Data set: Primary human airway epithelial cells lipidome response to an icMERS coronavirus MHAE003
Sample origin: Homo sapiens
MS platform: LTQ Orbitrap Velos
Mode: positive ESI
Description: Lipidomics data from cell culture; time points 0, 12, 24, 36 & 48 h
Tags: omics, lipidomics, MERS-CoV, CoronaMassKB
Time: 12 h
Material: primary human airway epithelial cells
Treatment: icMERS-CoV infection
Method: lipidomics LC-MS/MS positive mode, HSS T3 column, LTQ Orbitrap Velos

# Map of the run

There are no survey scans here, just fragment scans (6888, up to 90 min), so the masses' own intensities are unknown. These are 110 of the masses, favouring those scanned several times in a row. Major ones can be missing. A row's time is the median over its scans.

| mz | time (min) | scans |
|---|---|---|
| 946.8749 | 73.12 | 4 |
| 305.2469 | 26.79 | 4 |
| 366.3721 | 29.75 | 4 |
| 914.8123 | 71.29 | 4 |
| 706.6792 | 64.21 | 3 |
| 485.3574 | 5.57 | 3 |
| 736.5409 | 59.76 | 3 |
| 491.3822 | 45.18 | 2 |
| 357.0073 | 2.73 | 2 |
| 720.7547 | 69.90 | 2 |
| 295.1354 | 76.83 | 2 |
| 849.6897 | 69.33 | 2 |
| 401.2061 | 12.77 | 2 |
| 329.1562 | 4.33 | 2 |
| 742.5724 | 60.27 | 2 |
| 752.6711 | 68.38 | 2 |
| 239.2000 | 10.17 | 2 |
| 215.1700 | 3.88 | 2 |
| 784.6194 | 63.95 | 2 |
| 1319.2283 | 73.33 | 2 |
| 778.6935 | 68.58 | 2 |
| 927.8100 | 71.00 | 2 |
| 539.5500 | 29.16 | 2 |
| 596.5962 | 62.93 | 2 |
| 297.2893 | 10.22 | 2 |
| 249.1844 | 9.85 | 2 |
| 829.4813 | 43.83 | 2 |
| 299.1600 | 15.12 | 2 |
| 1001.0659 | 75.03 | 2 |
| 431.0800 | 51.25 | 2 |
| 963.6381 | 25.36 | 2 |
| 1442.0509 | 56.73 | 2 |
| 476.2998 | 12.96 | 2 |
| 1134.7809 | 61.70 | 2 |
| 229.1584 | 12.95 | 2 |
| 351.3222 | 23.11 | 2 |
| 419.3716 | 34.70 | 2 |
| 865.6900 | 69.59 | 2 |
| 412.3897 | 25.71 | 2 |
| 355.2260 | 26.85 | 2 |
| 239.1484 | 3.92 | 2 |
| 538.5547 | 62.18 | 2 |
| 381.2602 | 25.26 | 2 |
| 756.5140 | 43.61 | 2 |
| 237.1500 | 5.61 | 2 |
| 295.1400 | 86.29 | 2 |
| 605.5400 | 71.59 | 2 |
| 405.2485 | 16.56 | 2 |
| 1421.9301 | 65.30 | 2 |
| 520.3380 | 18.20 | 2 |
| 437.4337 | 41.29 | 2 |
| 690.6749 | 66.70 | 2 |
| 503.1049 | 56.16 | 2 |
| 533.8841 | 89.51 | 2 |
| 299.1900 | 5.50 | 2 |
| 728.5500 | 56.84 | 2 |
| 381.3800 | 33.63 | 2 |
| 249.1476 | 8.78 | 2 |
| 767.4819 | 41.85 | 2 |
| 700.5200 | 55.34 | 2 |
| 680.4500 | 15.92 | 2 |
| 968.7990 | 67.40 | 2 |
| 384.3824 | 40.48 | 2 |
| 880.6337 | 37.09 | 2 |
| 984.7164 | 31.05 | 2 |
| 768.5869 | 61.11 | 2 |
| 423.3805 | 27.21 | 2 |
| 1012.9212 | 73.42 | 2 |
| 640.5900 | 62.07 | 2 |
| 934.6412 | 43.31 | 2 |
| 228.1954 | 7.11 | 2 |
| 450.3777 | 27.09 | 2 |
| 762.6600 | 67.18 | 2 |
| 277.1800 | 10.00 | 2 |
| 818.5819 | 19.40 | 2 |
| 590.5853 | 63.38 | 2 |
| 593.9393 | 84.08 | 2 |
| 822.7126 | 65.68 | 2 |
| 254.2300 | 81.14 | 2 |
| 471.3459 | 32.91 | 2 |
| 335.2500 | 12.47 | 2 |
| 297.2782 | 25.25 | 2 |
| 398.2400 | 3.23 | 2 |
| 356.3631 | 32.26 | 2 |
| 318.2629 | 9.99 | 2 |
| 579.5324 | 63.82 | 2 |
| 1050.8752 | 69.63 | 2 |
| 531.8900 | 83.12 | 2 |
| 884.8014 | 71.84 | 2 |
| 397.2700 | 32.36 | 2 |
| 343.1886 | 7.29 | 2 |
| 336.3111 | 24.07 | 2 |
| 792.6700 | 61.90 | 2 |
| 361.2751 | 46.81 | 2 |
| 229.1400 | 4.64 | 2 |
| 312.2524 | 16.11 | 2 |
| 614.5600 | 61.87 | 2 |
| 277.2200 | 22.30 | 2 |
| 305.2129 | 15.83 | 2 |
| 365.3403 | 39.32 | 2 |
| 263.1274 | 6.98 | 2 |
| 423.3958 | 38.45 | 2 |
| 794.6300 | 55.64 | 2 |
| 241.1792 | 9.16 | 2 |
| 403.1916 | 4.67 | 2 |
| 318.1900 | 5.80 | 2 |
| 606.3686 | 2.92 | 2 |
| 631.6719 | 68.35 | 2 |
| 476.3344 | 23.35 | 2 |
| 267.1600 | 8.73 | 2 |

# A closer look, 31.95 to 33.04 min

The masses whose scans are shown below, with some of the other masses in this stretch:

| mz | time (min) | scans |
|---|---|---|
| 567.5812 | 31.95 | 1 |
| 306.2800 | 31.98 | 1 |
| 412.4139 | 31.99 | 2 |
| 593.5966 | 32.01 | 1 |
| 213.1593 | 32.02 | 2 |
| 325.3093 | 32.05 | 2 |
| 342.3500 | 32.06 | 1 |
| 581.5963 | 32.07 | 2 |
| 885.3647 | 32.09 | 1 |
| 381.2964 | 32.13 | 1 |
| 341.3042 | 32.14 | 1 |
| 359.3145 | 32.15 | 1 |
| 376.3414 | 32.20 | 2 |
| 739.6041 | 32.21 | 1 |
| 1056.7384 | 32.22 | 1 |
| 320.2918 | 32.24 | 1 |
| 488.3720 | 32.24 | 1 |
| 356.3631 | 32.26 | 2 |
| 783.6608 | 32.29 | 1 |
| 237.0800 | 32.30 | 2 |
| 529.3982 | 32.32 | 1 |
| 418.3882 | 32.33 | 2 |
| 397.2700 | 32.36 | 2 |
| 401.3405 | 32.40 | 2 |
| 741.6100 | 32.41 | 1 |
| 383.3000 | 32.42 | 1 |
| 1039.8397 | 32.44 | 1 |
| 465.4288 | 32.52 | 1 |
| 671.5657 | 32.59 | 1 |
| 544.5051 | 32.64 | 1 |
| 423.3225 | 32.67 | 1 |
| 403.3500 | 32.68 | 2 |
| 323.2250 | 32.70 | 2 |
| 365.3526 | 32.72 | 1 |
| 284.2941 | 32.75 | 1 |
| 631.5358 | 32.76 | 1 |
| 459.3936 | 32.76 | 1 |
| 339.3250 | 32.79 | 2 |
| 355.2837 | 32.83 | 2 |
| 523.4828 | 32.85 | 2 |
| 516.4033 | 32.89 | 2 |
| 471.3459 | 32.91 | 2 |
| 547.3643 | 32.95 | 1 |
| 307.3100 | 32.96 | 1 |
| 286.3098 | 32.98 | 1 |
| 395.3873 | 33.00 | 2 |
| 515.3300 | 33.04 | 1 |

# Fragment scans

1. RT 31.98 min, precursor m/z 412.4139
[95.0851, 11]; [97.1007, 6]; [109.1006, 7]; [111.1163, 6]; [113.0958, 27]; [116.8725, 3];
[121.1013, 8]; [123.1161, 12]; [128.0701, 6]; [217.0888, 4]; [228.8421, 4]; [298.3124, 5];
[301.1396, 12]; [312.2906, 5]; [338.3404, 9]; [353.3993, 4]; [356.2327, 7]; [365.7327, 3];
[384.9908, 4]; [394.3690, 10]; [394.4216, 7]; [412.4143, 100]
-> Tentative composition C26H54NO2+.
Peak formulas, by exact mass:
- 95.0851 = C7H11+
- 97.1007 = C7H13+
- 109.1006 = C8H13+
- 111.1163 = C8H15+
- 113.0958 = C7H13O+
- 121.1013 = C9H13+
- 123.1161 = C9H15+
- 312.2906 = C19H38NO2+ (C7H16 lost)
- 338.3404 = C22H44NO+ (C4H10O lost)
- 412.4143 = C26H54NO2+ precursor

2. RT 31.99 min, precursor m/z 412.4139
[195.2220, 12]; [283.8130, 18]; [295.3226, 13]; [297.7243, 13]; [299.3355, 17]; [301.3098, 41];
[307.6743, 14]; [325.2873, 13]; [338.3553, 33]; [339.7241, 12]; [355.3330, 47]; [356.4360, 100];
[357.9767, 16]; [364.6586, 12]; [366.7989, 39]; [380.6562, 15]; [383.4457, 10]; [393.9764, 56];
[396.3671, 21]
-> Tentative composition C26H54NO2+. This scan alone may not settle the call. Some main peaks are unassigned, so the spectrum may be mixed.

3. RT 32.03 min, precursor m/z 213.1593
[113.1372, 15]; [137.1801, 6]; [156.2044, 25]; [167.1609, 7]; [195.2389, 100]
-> Composition C11H21N2O2+; not identified further. This scan alone may not settle the call. Some main peaks are unassigned, so the spectrum may be mixed.

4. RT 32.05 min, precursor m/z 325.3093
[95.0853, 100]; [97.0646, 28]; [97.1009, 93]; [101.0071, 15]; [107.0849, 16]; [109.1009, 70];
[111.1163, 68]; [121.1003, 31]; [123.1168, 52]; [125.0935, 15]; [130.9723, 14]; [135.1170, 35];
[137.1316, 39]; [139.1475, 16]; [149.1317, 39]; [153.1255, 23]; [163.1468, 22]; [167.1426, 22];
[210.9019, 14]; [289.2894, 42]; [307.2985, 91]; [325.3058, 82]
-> Likely formula C21H40O2 ([M+H]+, ion C21H41O2+). Likely class: Fatty Acyls.
Peak formulas, by exact mass:
- 95.0853 = C7H11+
- 97.0646 = C6H9O+
- 97.1009 = C7H13+
- 107.0849 = C8H11+
- 109.1009 = C8H13+
- 111.1163 = C8H15+
- 121.1003 = C9H13+
- 123.1168 = C9H15+
- 135.1170 = C10H15+
- 137.1316 = C10H17+ (C11H24O2 lost)
- 139.1475 = C10H19+ (C11H22O2 lost)
- 149.1317 = C11H17+
- 163.1468 = C12H19+
- 167.1426 = C11H19O+ (C10H22O lost)
- 289.2894 = C21H37+ (2 H2O lost)
- 307.2985 = C21H39O+ (H2O lost)
- 325.3058 = C21H41O2+ precursor

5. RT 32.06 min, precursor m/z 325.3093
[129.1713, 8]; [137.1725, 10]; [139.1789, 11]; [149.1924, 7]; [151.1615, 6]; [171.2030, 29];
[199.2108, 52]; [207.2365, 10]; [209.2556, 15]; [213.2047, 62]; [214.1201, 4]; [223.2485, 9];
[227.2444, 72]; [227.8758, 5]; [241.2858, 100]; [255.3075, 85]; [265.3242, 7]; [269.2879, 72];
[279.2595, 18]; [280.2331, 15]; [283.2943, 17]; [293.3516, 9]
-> Composition C21H41O2+; not identified further. This scan alone may not settle the call. Some main peaks are unassigned, so the spectrum may be mixed.

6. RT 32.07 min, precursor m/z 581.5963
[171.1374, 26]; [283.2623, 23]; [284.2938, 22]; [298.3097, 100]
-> Formula candidates: C37H77N2O2+, score 0.59. If right, neutral C37H76N2O2, [M+H]+. If C37H77N2O2+: fragments: 298.3097 C19H40NO+, 284.2938 C18H38NO+, 283.2623 C18H35O2+, 171.1374 C10H19O2+.

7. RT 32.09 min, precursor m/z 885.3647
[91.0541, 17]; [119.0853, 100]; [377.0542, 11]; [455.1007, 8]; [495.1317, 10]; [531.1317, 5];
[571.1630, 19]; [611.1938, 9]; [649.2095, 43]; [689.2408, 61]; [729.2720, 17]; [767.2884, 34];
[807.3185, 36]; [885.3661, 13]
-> Tentatively CC(C)(c1ccccc1)c1ccc(OP2(=O)OCC3(CO2)COP(=O)(Oc2ccc(C(C)(C)c4ccccc4)cc2C(C)(C)c2ccccc2)OC3)c(C(C)(C)c2ccccc2)c1 (C53H58O8P2, [M+H]+).
Chance of each structure for C53H58O8P2 [M+H]+:
- 0.70 CC(C)(c1ccccc1)c1ccc(OP2(=O)OCC3(CO2)COP(=O)(Oc2ccc(C(C)(C)c4ccccc4)cc2C(C)(C)c2ccccc2)OC3)c(C(C)(C)c2ccccc2)c1
- 0.30 something else
Peak formulas, by exact mass:
- 91.0541 = C7H7+
- 119.0853 = C9H11+
- 729.2720 = C41H47O8P2+ (C12H12 lost)
- 807.3185 = C47H53O8P2+ (C6H6 lost)
- 885.3661 = C53H59O8P2+ precursor

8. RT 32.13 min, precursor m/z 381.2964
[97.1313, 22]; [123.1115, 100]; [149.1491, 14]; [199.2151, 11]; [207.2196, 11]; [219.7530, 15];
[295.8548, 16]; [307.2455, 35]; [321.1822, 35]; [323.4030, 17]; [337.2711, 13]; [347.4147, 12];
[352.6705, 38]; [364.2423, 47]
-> Tentative composition C21H42NaO4+. This scan alone may not settle the call.

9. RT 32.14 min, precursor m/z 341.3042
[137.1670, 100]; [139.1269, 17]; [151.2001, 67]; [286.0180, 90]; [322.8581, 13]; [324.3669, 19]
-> Tentative composition C21H41O3+. Some main peaks are unassigned, so the spectrum may be mixed.

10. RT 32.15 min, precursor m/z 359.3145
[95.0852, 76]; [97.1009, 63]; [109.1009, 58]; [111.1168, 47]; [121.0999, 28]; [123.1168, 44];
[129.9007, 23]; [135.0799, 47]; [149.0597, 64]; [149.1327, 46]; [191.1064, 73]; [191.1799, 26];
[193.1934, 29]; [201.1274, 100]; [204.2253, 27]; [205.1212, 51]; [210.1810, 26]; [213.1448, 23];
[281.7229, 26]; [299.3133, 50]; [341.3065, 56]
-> Composition C21H43O4+; not identified further.

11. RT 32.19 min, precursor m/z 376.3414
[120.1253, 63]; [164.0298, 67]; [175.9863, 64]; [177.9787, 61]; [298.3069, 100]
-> Tentative composition C21H46NO4+.

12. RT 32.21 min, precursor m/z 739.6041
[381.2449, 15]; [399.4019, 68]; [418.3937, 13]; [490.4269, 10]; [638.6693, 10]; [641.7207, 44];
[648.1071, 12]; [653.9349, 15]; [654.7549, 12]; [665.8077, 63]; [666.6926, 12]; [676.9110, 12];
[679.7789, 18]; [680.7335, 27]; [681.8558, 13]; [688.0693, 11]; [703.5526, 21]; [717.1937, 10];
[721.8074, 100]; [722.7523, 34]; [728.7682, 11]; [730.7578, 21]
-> Tentative composition C42H84NaO8+. Another ion of the same compound would help confirm this. Some main peaks are unassigned, so the spectrum may be mixed.

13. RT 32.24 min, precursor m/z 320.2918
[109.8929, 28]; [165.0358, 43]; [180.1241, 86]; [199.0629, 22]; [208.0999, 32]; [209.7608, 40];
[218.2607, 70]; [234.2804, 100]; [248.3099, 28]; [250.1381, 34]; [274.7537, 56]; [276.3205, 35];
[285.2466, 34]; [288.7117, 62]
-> Tentative composition C21H38NO+. This scan alone may not settle the call. Some main peaks are unassigned, so the spectrum may be mixed.

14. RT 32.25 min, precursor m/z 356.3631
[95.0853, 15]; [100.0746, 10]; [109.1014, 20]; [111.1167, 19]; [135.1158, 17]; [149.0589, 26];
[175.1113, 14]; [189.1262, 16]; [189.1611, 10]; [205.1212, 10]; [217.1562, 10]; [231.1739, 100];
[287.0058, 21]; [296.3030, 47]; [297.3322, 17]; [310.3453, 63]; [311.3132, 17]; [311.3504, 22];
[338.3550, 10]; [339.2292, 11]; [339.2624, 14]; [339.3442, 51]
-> Low-mass fragments fit 135.1158 C10H15+, 111.1167 C8H15+, 109.1014 C8H13+, 95.0853 C7H11+.

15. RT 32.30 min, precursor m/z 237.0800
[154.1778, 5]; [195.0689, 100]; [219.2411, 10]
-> Likely formula C10H12N4OS ([M+H]+, ion C10H13N4OS+).
Peak formulas, by exact mass:
- 195.0689 = C8H11N4S+ (C2H2O lost)

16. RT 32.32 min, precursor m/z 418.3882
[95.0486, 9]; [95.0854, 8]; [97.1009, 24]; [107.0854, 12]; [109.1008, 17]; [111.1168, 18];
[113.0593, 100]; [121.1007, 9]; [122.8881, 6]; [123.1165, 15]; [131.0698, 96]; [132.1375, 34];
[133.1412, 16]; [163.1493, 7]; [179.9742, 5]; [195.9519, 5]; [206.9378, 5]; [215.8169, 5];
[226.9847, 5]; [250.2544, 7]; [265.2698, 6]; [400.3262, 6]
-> Formula candidates: C24H52NO4+, score 0.53. If C24H52NO4+: fragments: 131.0698 C6H11O3+, 123.1165 C9H15+, 121.1007 C9H13+, 113.0593 C6H9O2+, 111.1168 C8H15+, 109.1008 C8H13+, 107.0854 C8H11+, 97.1009 C7H13+, 95.0854 C7H11+, 95.0486 C6H7O+.

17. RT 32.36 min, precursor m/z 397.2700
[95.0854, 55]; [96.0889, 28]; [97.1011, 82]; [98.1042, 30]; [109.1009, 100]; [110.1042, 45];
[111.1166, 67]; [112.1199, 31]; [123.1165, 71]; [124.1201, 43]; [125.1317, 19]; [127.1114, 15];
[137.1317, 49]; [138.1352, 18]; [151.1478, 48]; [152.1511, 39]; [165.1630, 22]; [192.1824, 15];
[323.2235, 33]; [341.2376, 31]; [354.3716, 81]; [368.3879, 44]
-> Low-mass fragments fit 165.1630 C12H21+, 151.1478 C11H19+, 137.1317 C10H17+, 125.1317 C9H17+, 123.1165 C9H15+, 111.1166 C8H15+, 109.1009 C8H13+, 97.1011 C7H13+, 95.0854 C7H11+.

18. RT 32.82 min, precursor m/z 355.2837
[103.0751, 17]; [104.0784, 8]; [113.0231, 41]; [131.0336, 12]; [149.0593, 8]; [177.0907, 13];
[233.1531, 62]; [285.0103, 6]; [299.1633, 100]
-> Tentative composition C21H39O4+. This scan alone may not settle the call.

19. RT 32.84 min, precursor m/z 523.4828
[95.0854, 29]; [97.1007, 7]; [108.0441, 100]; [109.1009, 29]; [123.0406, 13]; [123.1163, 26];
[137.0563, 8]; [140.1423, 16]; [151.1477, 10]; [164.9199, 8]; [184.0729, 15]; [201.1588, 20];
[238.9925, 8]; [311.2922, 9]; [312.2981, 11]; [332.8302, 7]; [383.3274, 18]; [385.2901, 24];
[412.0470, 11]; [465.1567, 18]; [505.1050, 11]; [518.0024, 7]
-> Low-mass fragments fit 151.1477 C11H19+, 140.1423 C9H18N+, 123.1163 C9H15+, 109.1009 C8H13+, 97.1007 C7H13+, 95.0854 C7H11+. Formula candidates: C32H63N2O3+, score 0.21.

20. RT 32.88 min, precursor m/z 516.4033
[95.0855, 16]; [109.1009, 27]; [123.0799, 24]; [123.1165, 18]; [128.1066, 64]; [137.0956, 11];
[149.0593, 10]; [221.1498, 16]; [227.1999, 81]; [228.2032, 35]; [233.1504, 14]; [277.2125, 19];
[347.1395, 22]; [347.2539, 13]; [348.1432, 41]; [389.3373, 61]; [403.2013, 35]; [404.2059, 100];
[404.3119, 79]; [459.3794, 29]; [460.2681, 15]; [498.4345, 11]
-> Low-mass fragments fit 123.1165 C9H15+, 109.1009 C8H13+, 95.0855 C7H11+.

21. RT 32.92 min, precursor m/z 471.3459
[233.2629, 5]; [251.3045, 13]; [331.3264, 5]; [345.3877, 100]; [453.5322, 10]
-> Composition C30H47O4+; not identified further. This scan alone may not settle the call. Some main peaks are unassigned, so the spectrum may be mixed.

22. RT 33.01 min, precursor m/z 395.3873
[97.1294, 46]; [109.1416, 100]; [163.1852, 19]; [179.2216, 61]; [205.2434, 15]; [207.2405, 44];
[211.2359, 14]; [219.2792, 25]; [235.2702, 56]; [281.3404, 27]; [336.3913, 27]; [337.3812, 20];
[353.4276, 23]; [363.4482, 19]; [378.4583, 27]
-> Composition C26H51O2+; not identified further. This scan alone may not settle the call. Some main peaks are unassigned, so the spectrum may be mixed.

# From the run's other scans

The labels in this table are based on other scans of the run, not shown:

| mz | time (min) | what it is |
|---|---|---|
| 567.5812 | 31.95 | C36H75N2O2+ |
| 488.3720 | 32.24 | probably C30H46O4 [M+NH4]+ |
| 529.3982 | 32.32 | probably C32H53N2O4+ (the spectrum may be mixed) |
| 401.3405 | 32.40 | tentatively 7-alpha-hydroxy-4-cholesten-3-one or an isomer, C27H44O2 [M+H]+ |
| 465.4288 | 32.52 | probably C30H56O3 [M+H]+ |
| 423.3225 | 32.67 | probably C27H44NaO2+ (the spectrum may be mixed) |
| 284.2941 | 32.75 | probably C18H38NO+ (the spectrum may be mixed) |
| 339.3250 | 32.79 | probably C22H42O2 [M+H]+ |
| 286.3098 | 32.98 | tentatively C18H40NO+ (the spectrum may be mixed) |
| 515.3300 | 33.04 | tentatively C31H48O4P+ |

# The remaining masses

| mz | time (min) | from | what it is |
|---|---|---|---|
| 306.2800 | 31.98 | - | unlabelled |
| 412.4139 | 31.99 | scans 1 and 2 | tentatively C26H54NO2+ |
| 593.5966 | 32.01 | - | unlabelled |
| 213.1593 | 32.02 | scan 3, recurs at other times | probably C11H21N2O2+ (the spectrum may be mixed) (perhaps background, or a peak's tail) |
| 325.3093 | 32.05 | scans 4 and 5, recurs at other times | probably C21H40O2 [M+H]+ (perhaps background, or a peak's tail) |
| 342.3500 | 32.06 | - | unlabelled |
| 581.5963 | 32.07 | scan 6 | unlabelled |
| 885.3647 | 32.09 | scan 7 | tentatively CC(C)(c1ccccc1)c1ccc(OP2(=O)OCC3(CO2)COP(=O)(Oc2ccc(C(C)(C)c4ccccc4)cc2C(C)(C)c2ccccc2)OC3)c(C(C)(C)c2ccccc2)c1, C53H58O8P2 [M+H]+, usually a lab contaminant |
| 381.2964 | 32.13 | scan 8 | tentatively C21H42NaO4+ |
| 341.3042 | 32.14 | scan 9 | tentatively C21H41O3+ (the spectrum may be mixed) |
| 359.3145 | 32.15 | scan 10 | probably C21H43O4+ |
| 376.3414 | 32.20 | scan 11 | tentatively C21H46NO4+ |
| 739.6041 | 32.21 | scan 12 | tentatively C42H84NaO8+ (the spectrum may be mixed) |
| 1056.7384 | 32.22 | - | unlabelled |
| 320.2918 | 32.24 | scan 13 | tentatively C21H38NO+ (the spectrum may be mixed) |
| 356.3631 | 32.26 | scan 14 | unlabelled |
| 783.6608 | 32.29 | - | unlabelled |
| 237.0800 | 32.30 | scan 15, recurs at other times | probably C10H12N4OS [M+H]+ (perhaps background, or a peak's tail) |
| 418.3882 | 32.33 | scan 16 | unlabelled |
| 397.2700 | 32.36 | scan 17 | unlabelled |
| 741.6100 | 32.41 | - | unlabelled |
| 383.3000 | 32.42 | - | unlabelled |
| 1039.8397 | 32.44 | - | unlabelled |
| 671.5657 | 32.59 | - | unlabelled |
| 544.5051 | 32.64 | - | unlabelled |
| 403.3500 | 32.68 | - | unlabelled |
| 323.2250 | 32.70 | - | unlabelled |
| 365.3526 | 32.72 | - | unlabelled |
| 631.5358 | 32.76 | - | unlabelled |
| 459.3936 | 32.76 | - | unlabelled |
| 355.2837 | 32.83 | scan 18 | tentatively C21H39O4+ |
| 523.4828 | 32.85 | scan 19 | unlabelled |
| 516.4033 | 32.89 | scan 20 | unlabelled |
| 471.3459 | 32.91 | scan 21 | probably C30H47O4+ (the spectrum may be mixed) |
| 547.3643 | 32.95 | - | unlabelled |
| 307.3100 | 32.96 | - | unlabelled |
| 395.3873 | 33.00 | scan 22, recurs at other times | probably C26H51O2+ (the spectrum may be mixed) (perhaps background, or a peak's tail) |